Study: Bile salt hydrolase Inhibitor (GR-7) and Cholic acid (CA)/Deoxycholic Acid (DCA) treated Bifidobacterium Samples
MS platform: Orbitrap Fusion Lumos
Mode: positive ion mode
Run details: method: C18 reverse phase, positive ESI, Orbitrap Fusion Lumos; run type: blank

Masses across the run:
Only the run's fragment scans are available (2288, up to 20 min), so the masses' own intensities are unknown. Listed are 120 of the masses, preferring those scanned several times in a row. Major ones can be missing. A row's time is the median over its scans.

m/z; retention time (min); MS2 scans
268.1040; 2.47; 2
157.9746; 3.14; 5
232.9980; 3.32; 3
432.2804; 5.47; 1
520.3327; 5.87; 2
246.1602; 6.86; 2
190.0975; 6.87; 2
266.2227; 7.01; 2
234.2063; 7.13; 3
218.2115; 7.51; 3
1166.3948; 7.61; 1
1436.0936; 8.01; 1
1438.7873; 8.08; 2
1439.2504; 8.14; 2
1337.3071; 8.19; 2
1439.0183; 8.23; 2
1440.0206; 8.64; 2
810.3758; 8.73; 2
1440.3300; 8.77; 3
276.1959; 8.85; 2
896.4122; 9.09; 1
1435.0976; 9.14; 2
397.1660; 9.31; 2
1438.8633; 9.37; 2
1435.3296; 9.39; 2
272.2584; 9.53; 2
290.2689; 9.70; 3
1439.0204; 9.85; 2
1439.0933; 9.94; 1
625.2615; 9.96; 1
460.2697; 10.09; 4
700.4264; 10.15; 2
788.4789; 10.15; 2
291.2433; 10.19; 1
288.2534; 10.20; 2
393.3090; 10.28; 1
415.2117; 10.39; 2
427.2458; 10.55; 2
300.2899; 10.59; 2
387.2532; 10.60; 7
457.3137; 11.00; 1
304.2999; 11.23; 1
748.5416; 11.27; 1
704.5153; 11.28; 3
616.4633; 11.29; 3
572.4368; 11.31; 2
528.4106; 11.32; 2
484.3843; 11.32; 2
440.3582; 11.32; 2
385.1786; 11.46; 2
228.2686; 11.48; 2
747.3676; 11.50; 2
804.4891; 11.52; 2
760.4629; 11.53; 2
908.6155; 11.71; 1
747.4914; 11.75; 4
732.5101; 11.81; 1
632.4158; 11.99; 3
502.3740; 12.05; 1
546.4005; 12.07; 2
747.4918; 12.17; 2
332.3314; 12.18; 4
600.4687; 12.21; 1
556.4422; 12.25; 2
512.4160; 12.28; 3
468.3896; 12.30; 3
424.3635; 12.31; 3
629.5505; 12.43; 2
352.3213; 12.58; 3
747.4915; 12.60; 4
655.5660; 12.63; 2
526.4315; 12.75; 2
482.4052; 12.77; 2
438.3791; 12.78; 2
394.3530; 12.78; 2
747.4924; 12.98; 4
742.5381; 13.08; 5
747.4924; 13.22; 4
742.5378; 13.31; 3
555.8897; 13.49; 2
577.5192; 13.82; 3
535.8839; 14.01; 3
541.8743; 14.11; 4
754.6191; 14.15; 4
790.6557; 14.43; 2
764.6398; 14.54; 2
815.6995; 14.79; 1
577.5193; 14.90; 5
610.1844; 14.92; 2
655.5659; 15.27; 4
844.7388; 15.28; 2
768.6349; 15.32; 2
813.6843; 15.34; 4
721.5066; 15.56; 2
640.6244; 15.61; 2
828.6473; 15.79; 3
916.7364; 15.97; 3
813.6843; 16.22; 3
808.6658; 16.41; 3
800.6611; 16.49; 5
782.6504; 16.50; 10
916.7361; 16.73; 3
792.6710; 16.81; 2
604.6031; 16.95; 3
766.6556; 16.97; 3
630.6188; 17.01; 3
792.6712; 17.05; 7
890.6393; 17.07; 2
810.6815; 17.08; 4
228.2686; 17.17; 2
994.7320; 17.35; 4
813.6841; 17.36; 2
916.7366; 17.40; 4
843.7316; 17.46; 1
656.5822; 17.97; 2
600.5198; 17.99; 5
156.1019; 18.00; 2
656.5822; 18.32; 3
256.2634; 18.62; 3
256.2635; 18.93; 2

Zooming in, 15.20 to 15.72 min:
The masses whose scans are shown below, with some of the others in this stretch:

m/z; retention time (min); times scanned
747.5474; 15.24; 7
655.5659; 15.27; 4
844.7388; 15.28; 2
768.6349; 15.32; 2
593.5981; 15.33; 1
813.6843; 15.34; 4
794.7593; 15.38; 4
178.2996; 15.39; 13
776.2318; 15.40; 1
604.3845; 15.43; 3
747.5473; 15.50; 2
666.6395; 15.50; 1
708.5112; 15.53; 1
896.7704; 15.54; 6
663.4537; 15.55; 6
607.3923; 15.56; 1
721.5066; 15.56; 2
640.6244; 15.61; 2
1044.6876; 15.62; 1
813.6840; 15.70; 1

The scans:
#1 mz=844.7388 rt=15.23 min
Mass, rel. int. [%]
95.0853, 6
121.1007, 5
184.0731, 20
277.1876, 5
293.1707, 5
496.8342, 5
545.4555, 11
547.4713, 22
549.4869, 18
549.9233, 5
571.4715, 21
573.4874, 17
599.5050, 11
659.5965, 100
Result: [M+NH4]+ of TG 50:4, C53H94O6 (rule-based lipid annotation).
Peaks:
  659.5965 C43H79O4+
  573.4874 C37H65O4+
  571.4715 C37H63O4+
  549.4869 C35H65O4+
  547.4713 C35H63O4+
  545.4555 C35H61O4+
  121.1007 C9H13+
  95.0853 C7H11+

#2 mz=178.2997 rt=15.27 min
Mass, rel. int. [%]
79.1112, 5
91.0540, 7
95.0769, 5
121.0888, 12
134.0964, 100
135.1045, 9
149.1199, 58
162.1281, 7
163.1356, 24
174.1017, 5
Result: Unknown.

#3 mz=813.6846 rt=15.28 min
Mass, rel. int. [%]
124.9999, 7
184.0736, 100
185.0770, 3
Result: sphingomyelin; SM 42:2;O2; C47H93N2O6P; [M+H]+.
Peaks:
  184.0736 C5H15NO4P+
  124.9999 C2H6O4P+

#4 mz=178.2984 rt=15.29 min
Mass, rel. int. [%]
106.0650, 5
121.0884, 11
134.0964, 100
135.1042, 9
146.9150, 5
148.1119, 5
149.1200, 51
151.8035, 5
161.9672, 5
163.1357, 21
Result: Unassigned.

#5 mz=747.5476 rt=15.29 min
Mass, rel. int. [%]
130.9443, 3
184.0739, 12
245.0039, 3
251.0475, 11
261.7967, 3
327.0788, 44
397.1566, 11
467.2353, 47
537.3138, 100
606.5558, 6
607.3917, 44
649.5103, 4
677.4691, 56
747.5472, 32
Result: Tentative composition C48H76O4P+.

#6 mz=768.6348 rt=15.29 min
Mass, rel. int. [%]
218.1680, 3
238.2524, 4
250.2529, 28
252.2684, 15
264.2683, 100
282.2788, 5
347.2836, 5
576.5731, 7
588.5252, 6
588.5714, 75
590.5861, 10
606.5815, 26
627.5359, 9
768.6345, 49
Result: [M+H]+ of HexCer 18:1;O2/21:1, C45H85NO8 (rule-based lipid annotation).
Peaks:
  768.6345 C45H86NO8+ precursor
  606.5815 C39H76NO3+
  590.5861 C39H76NO2+
  588.5714 C39H74NO2+
  282.2788 C18H36NO+
  264.2683 C18H34N+
  252.2684 C17H34N+
  250.2529 C17H32N+
  238.2524 C16H32N+

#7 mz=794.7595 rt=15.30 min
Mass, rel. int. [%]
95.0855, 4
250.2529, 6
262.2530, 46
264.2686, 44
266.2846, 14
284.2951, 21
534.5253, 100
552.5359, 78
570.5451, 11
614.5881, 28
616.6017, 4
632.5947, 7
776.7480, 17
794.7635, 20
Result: [M+H]+ of C50H99NO5; a weak lead is CCCCCCCCCCCCCCCC(O)C(CO)NC(=O)CC(CCCCCCCCCCCCCC)OC(=O)CCCCCCCCCCCCCC or something close to it. Estimated probability 0.58. Likely class: Fatty Acyls.
Peaks:
  794.7635 C50H100NO5+ precursor
  776.7480 C50H98NO4+
  570.5451 C35H72NO4+
  552.5359 C35H70NO3+
  534.5253 C35H68NO2+
  284.2951 C18H38NO+
  266.2846 C18H36N+
  264.2686 C18H34N+
  262.2530 C18H32N+
  250.2529 C17H32N+
  95.0855 C7H11+

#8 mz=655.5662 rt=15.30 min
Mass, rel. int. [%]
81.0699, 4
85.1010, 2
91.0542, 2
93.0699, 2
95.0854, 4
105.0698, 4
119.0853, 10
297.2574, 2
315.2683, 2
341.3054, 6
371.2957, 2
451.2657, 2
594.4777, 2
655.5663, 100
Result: Tentative composition C43H75O4+. Estimated probability 0.53.
Peaks:
  655.5663 C43H75O4+ precursor
  341.3054 C21H41O3+
  315.2683 C22H35O+
  297.2574 C22H33+
  119.0853 C9H11+
  105.0698 C8H9+
  95.0854 C7H11+
  93.0699 C7H9+
  91.0542 C7H7+
  85.1010 C6H13+
  81.0699 C6H9+

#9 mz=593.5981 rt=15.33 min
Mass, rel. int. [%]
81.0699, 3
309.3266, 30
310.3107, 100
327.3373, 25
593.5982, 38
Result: [M+H]+ of C38H76N2O2; a weak lead is CCCCCCCCCCCCCCCCCC(=O)NCCNC(=O)CCCCCCCCCCCCCCCCC or something close to it. Estimated probability 0.62. Likely class: Fatty Acyls.
Peaks:
  593.5982 C38H77N2O2+ precursor
  327.3373 C20H43N2O+
  310.3107 C20H40NO+
  309.3266 C20H41N2+

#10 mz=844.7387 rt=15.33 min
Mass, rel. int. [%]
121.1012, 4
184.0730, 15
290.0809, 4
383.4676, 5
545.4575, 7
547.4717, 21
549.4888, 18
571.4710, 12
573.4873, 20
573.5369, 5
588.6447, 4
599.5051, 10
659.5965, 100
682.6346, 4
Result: [M+NH4]+ of TG 50:4, C53H94O6 (rule-based lipid annotation).
Peaks:
  682.6346 C42H84NO5+
  659.5965 C43H79O4+
  588.6447 C41H82N+
  573.4873 C37H65O4+
  571.4710 C37H63O4+
  547.4717 C35H63O4+
  121.1012 C9H13+

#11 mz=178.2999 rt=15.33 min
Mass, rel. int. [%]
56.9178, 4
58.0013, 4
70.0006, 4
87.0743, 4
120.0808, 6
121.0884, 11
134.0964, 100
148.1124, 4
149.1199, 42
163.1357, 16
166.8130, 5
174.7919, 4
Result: No annotation.

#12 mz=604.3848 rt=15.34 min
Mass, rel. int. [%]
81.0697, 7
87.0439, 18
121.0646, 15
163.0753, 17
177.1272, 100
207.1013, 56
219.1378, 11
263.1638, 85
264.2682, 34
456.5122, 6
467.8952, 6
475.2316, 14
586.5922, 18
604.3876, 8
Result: Ion formula C34H54NO8+; adduct and structure open. Estimated probability 0.98.
Peaks:
  604.3876 C34H54NO8+ precursor
  475.2316 C26H35O8+
  264.2682 C18H34N+
  263.1638 C16H23O3+
  219.1378 C14H19O2+
  207.1013 C12H15O3+
  177.1272 C12H17O+
  163.0753 C10H11O2+
  121.0646 C8H9O+
  87.0439 C4H7O2+
  81.0697 C6H9+

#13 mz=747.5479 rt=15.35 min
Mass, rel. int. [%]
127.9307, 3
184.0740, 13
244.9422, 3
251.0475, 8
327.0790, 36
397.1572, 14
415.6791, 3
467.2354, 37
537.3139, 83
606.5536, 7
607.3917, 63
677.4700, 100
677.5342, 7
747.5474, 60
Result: Tentative composition C48H76O4P+. Estimated probability 0.54.
Ranked candidates for C48H75O4P [M+H]+:
  50% tris[2,4-bis(2-methylbutan-2-yl)phenyl] phosphate, CCC(C)(C)c1ccc(OP(=O)(Oc2ccc(C(C)(C)CC)cc2C(C)(C)CC)Oc2ccc(C(C)(C)CC)cc2C(C)(C)CC)c(C(C)(C)CC)c1
  50% not listed
Peaks:
  747.5474 C48H76O4P+ precursor
  677.4700 C43H66O4P+
  607.3917 C38H56O4P+
  467.2354 C28H36O4P+

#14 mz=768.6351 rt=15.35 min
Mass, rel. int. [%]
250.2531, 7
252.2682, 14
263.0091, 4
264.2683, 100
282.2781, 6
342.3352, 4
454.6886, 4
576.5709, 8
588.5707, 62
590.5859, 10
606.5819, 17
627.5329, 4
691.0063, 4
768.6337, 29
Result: Lipid: HexCer 18:1;O2/21:1 (C45H85NO8, [M+H]+).
Peaks:
  768.6337 C45H86NO8+ precursor
  606.5819 C39H76NO3+
  590.5859 C39H76NO2+
  588.5707 C39H74NO2+
  576.5709 C38H74NO2+
  342.3352 C21H44NO2+
  282.2781 C18H36NO+
  264.2683 C18H34N+
  252.2682 C17H34N+
  250.2531 C17H32N+

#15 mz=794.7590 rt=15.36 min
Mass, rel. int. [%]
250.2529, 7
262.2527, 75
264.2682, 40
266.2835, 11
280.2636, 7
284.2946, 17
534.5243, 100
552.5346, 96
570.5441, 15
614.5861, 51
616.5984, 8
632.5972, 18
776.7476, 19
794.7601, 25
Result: [M+H]+ of C50H99NO5; a weak lead is CCCCCCCCCCCCCCCC(O)C(CO)NC(=O)CC(CCCCCCCCCCCCCC)OC(=O)CCCCCCCCCCCCCC or something close to it. Estimated probability 0.57.
Peaks:
  794.7601 C50H100NO5+ precursor
  776.7476 C50H98NO4+
  570.5441 C35H72NO4+
  552.5346 C35H70NO3+
  534.5243 C35H68NO2+
  284.2946 C18H38NO+
  280.2636 C18H34NO+
  266.2835 C18H36N+
  264.2682 C18H34N+
  262.2527 C18H32N+
  250.2529 C17H32N+

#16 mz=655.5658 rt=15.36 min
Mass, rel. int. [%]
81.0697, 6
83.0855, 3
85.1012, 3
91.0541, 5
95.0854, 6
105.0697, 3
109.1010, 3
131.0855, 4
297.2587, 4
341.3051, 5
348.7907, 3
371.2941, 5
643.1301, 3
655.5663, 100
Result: Tentative composition C41H76NaO4+. Another ion of the same compound would help confirm this. Estimated probability 0.88.
Peaks:
  655.5663 C41H76NaO4+ precursor
  341.3051 C21H41O3+
  131.0855 C10H11+
  109.1010 C8H13+
  105.0697 C8H9+
  95.0854 C7H11+
  91.0541 C7H7+
  85.1012 C6H13+
  83.0855 C6H11+
  81.0697 C6H9+

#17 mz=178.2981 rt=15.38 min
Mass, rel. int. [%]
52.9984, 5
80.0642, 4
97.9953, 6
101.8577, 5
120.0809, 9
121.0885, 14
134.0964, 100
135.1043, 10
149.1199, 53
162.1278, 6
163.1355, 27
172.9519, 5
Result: Unassigned.

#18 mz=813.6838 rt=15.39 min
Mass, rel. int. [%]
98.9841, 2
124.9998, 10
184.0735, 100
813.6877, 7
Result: Level 3: SM 42:2;O2 | C47H93N2O6P | [M+H]+. Only the total of carbons and double bonds is known.
Peaks:
  813.6877 C47H94N2O6P+ precursor
  184.0735 C5H15NO4P+
  124.9998 C2H6O4P+

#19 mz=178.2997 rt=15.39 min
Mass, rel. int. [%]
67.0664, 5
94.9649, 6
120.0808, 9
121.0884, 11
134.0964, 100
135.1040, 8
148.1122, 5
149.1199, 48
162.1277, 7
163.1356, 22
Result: Unassigned.

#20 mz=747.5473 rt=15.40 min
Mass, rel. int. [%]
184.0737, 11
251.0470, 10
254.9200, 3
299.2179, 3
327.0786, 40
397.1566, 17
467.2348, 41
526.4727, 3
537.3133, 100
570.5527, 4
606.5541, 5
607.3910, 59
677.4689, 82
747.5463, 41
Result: Tentative composition C48H76O4P+. Estimated probability 0.54.
Ranked candidates for C48H75O4P [M+H]+:
  50% tris[2,4-bis(2-methylbutan-2-yl)phenyl] phosphate, CCC(C)(C)c1ccc(OP(=O)(Oc2ccc(C(C)(C)CC)cc2C(C)(C)CC)Oc2ccc(C(C)(C)CC)cc2C(C)(C)CC)c(C(C)(C)CC)c1
  50% not listed
Peaks:
  747.5463 C48H76O4P+ precursor
  677.4689 C43H66O4P+
  607.3910 C38H56O4P+
  537.3133 C33H46O4P+
  467.2348 C28H36O4P+
  397.1566 C23H26O4P+
  327.0786 C18H16O4P+
  251.0470 C12H12O4P+

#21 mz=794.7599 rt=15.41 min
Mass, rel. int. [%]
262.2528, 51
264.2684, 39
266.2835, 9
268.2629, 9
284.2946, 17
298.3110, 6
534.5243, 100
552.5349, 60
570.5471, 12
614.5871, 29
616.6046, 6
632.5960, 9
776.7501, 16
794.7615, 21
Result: [M+H]+ of C50H99NO5; a weak lead is CCCCCCCCCCCCCCCC(O)C(CO)NC(=O)CC(CCCCCCCCCCCCCC)OC(=O)CCCCCCCCCCCCCC or something close to it. Estimated probability 0.57. Likely class: Fatty Acyls.
Peaks:
  794.7615 C50H100NO5+ precursor
  776.7501 C50H98NO4+
  552.5349 C35H70NO3+
  534.5243 C35H68NO2+
  298.3110 C19H40NO+
  284.2946 C18H38NO+
  268.2629 C17H34NO+
  266.2835 C18H36N+
  264.2684 C18H34N+
  262.2528 C18H32N+

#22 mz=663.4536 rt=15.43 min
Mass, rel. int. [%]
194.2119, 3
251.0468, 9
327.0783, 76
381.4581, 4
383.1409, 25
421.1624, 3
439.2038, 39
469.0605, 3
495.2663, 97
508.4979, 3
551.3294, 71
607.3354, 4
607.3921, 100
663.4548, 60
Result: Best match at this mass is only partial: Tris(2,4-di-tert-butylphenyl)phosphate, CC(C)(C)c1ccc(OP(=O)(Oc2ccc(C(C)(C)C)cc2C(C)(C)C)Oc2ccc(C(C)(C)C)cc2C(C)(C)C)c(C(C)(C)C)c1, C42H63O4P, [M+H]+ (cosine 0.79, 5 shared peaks). Candidate ion formulas, none certain: C42H64O4P+, score 0.70. The first would be C42H63O4P as [M+H]+. If C42H64O4P+: assigned product ions: 607.3921 C38H56O4P+, 551.3294 C34H48O4P+, 495.2663 C30H40O4P+, 439.2038 C26H32O4P+, 383.1409 C22H24O4P+, 327.0783 C18H16O4P+, 251.0468 C12H12O4P+.

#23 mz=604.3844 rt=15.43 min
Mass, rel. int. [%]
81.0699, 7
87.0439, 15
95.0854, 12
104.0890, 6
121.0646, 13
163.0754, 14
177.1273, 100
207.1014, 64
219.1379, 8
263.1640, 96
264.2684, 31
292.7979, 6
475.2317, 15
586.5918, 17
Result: Ion formula C34H54NO8+; adduct and structure open. Estimated probability 0.98.
Peaks:
  475.2317 C26H35O8+
  264.2684 C18H34N+
  263.1640 C16H23O3+
  219.1379 C14H19O2+
  207.1014 C12H15O3+
  177.1273 C12H17O+
  163.0754 C10H11O2+
  121.0646 C8H9O+
  95.0854 C7H11+
  87.0439 C4H7O2+
  81.0699 C6H9+

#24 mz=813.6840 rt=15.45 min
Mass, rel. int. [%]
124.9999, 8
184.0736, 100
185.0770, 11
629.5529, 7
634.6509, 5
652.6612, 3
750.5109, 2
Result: sphingomyelin; SM 42:2;O2; C47H93N2O6P; [M+H]+. Only the total of carbons and double bonds is known.
Peaks:
  184.0736 C5H15NO4P+
  124.9999 C2H6O4P+

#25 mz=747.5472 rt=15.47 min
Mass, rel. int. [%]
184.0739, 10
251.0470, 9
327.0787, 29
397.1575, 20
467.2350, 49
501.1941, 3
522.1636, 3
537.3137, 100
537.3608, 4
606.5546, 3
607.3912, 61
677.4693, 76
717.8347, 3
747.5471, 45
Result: Tentative composition C48H76O4P+. Estimated probability 0.54.
Ranked candidates for C48H75O4P [M+H]+:
  50% tris[2,4-bis(2-methylbutan-2-yl)phenyl] phosphate, CCC(C)(C)c1ccc(OP(=O)(Oc2ccc(C(C)(C)CC)cc2C(C)(C)CC)Oc2ccc(C(C)(C)CC)cc2C(C)(C)CC)c(C(C)(C)CC)c1
  50% not listed
Peaks:
  747.5471 C48H76O4P+ precursor
  677.4693 C43H66O4P+
  607.3912 C38H56O4P+
  537.3137 C33H46O4P+
  467.2350 C28H36O4P+
  251.0470 C12H12O4P+

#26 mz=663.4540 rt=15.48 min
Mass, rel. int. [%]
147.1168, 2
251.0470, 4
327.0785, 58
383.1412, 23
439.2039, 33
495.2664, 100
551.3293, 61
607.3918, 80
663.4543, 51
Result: [M+H]+ of C42H63O4P. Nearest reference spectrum Tris(2,4-di-tert-butylphenyl)phosphate, CC(C)(C)c1ccc(OP(=O)(Oc2ccc(C(C)(C)C)cc2C(C)(C)C)Oc2ccc(C(C)(C)C)cc2C(C)(C)C)c(C(C)(C)C)c1; the fit is partial, so an isomer is as likely.
Peaks:
  663.4543 C42H64O4P+ precursor
  607.3918 C38H56O4P+
  551.3293 C34H48O4P+
  495.2664 C30H40O4P+
  439.2039 C26H32O4P+
  383.1412 C22H24O4P+

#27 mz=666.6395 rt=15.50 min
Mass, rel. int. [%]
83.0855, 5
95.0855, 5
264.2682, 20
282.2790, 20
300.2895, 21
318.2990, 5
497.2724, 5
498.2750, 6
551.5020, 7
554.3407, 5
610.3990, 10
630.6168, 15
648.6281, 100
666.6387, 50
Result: A weak lead: Cer 42:1;O3, C42H83NO4, [M+H]+. Estimated probability 0.55.
Peaks:
  666.6387 C42H84NO4+ precursor
  648.6281 C42H82NO3+
  630.6168 C42H80NO2+
  551.5020 C35H67O4+
  318.2990 C18H40NO3+
  300.2895 C18H38NO2+
  282.2790 C18H36NO+
  264.2682 C18H34N+
  95.0855 C7H11+
  83.0855 C6H11+

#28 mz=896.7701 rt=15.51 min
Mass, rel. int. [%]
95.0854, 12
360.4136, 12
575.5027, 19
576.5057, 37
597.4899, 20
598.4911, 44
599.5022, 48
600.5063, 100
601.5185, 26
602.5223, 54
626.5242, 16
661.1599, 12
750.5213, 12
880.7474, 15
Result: [M+NH4]+ of TG 54:6, C57H98O6 (rule-based lipid annotation).
Peaks:
  601.5185 C39H69O4+
  599.5022 C39H67O4+
  575.5027 C37H67O4+
  95.0854 C7H11+

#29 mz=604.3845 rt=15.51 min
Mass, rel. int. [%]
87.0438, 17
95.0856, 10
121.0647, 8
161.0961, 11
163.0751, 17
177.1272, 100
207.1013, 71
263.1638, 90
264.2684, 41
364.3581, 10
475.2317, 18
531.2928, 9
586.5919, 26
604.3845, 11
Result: Ion formula C34H54NO8+; adduct and structure open. Estimated probability 0.98. Likely class: Benzene and substituted derivatives.
Peaks:
  604.3845 C34H54NO8+ precursor
  475.2317 C26H35O8+
  264.2684 C18H34N+
  263.1638 C16H23O3+
  207.1013 C12H15O3+
  177.1272 C12H17O+
  163.0751 C10H11O2+
  161.0961 C11H13O+
  121.0647 C8H9O+
  95.0856 C7H11+
  87.0438 C4H7O2+

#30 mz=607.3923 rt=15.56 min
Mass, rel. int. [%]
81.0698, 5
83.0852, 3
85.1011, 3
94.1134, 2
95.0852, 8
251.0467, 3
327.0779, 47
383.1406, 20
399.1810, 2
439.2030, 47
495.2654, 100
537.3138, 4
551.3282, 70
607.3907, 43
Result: Likely formula C38H55O4P ([M+H]+, ion C38H56O4P+). Estimated probability 0.84.
Ranked candidates for C38H55O4P [M+H]+:
  16% CC(C)(C)c1ccc(OP(=O)(Oc2ccc(C(C)(C)C)cc2C(C)(C)C)Oc2ccc(C(C)(C)C)cc2C(C)(C)C)cc1 (in silico)
  4% (2-tert-butylphenyl) bis(2,4-ditert-butylphenyl) phosphate, CC(C)(C)c1ccc(OP(=O)(Oc2ccccc2C(C)(C)C)Oc2ccc(C(C)(C)C)cc2C(C)(C)C)c(C(C)(C)C)c1
  80% not listed
Peaks:
  607.3907 C38H56O4P+ precursor
  551.3282 C34H48O4P+
  495.2654 C30H40O4P+
  439.2030 C26H32O4P+
  383.1406 C22H24O4P+
  327.0779 C18H16O4P+
  95.0852 C7H11+
  81.0698 C6H9+

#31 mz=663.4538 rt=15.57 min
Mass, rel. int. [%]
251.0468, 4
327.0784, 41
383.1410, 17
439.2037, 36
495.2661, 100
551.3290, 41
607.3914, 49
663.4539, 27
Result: C42H63O4P, seen as [M+H]+. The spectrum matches Tris(2,4-di-tert-butylphenyl)phosphate, CC(C)(C)c1ccc(OP(=O)(Oc2ccc(C(C)(C)C)cc2C(C)(C)C)Oc2ccc(C(C)(C)C)cc2C(C)(C)C)c(C(C)(C)C)c1 (MSI level 2).
Peaks:
  663.4539 C42H64O4P+ precursor
  607.3914 C38H56O4P+
  551.3290 C34H48O4P+
  495.2661 C30H40O4P+
  439.2037 C26H32O4P+
  383.1410 C22H24O4P+

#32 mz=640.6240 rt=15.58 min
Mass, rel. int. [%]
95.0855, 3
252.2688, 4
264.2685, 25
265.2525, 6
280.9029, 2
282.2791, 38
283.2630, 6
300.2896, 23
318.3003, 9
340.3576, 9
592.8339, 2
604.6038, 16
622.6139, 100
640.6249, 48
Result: Ion formula C40H82NO4+; adduct and structure open. Estimated probability 1.00.
Peaks:
  640.6249 C40H82NO4+ precursor
  622.6139 C40H80NO3+
  340.3576 C22H46NO+
  318.3003 C18H40NO3+
  300.2896 C18H38NO2+
  283.2630 C18H35O2+
  282.2791 C18H36NO+
  265.2525 C18H33O+
  264.2685 C18H34N+
  252.2688 C17H34N+

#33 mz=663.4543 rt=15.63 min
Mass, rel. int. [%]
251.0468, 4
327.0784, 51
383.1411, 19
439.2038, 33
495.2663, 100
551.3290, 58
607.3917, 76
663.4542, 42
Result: C42H63O4P, seen as [M+H]+. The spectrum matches Tris(2,4-di-tert-butylphenyl)phosphate, CC(C)(C)c1ccc(OP(=O)(Oc2ccc(C(C)(C)C)cc2C(C)(C)C)Oc2ccc(C(C)(C)C)cc2C(C)(C)C)c(C(C)(C)C)c1 (MSI level 2).
Peaks:
  663.4542 C42H64O4P+ precursor
  607.3917 C38H56O4P+
  551.3290 C34H48O4P+
  495.2663 C30H40O4P+
  439.2038 C26H32O4P+
  383.1411 C22H24O4P+

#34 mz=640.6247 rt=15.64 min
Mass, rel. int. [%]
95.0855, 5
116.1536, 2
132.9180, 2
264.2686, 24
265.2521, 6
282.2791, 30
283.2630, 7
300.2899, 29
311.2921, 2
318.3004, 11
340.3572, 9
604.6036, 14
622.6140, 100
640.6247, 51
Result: Ion formula C40H82NO4+; adduct and structure open. Estimated probability 1.00.
Peaks:
  640.6247 C40H82NO4+ precursor
  622.6140 C40H80NO3+
  604.6036 C40H78NO2+
  340.3572 C22H46NO+
  318.3004 C18H40NO3+
  300.2899 C18H38NO2+
  283.2630 C18H35O2+
  282.2791 C18H36NO+
  265.2521 C18H33O+
  264.2686 C18H34N+
  95.0855 C7H11+

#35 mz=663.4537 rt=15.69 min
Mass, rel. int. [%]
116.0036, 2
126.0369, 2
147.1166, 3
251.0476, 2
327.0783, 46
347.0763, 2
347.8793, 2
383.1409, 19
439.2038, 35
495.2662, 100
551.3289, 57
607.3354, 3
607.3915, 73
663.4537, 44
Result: Tentative: Tris(2,4-di-tert-butylphenyl)phosphate (C42H63O4P, [M+H]+), CC(C)(C)c1ccc(OP(=O)(Oc2ccc(C(C)(C)C)cc2C(C)(C)C)Oc2ccc(C(C)(C)C)cc2C(C)(C)C)c(C(C)(C)C)c1, or a close isomer.
Peaks:
  663.4537 C42H64O4P+ precursor
  607.3915 C38H56O4P+
  551.3289 C34H48O4P+
  495.2662 C30H40O4P+
  439.2038 C26H32O4P+
  383.1409 C22H24O4P+

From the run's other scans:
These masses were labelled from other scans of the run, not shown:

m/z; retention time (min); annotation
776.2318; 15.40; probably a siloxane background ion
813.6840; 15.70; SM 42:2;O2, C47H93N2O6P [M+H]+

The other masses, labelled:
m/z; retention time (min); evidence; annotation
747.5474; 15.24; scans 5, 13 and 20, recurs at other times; tentatively C48H76O4P+ (perhaps background, or a peak's tail)
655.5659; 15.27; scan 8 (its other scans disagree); tentatively C43H75O4+
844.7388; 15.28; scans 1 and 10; TG 50:4, C53H94O6 [M+NH4]+
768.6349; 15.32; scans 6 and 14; HexCer 18:1;O2/21:1, C45H85NO8 [M+H]+
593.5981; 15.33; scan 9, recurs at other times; tentatively CCCCCCCCCCCCCCCCCC(=O)NCCNC(=O)CCCCCCCCCCCCCCCCC or an isomer, C38H76N2O2 [M+H]+, usually a lab contaminant (perhaps background, or a peak's tail)
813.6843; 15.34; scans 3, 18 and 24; SM 42:2;O2, C47H93N2O6P [M+H]+
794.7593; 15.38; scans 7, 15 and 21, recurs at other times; tentatively CCCCCCCCCCCCCCCC(O)C(CO)NC(=O)CC(CCCCCCCCCCCCCC)OC(=O)CCCCCCCCCCCCCC or an isomer, C50H99NO5 [M+H]+ (perhaps background, or a peak's tail)
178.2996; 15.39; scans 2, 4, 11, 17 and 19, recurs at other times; unknown (perhaps background, or a peak's tail)
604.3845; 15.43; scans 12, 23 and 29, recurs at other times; C34H54NO8+ (perhaps background, or a peak's tail)
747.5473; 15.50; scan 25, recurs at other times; tentatively C48H76O4P+ (perhaps background, or a peak's tail)
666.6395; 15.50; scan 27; tentatively Cer 42:1;O3, C42H83NO4 [M+H]+
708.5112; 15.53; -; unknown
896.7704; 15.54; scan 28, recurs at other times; TG 54:6, C57H98O6 [M+NH4]+ (perhaps background, or a peak's tail)
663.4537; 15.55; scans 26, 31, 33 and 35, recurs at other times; putatively Tris(2,4-di-tert-butylphenyl)phosphate, C42H63O4P [M+H]+, usually a lab contaminant (perhaps background, or a peak's tail)
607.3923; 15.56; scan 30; probably C38H55O4P [M+H]+
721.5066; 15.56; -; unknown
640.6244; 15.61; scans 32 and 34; C40H82NO4+
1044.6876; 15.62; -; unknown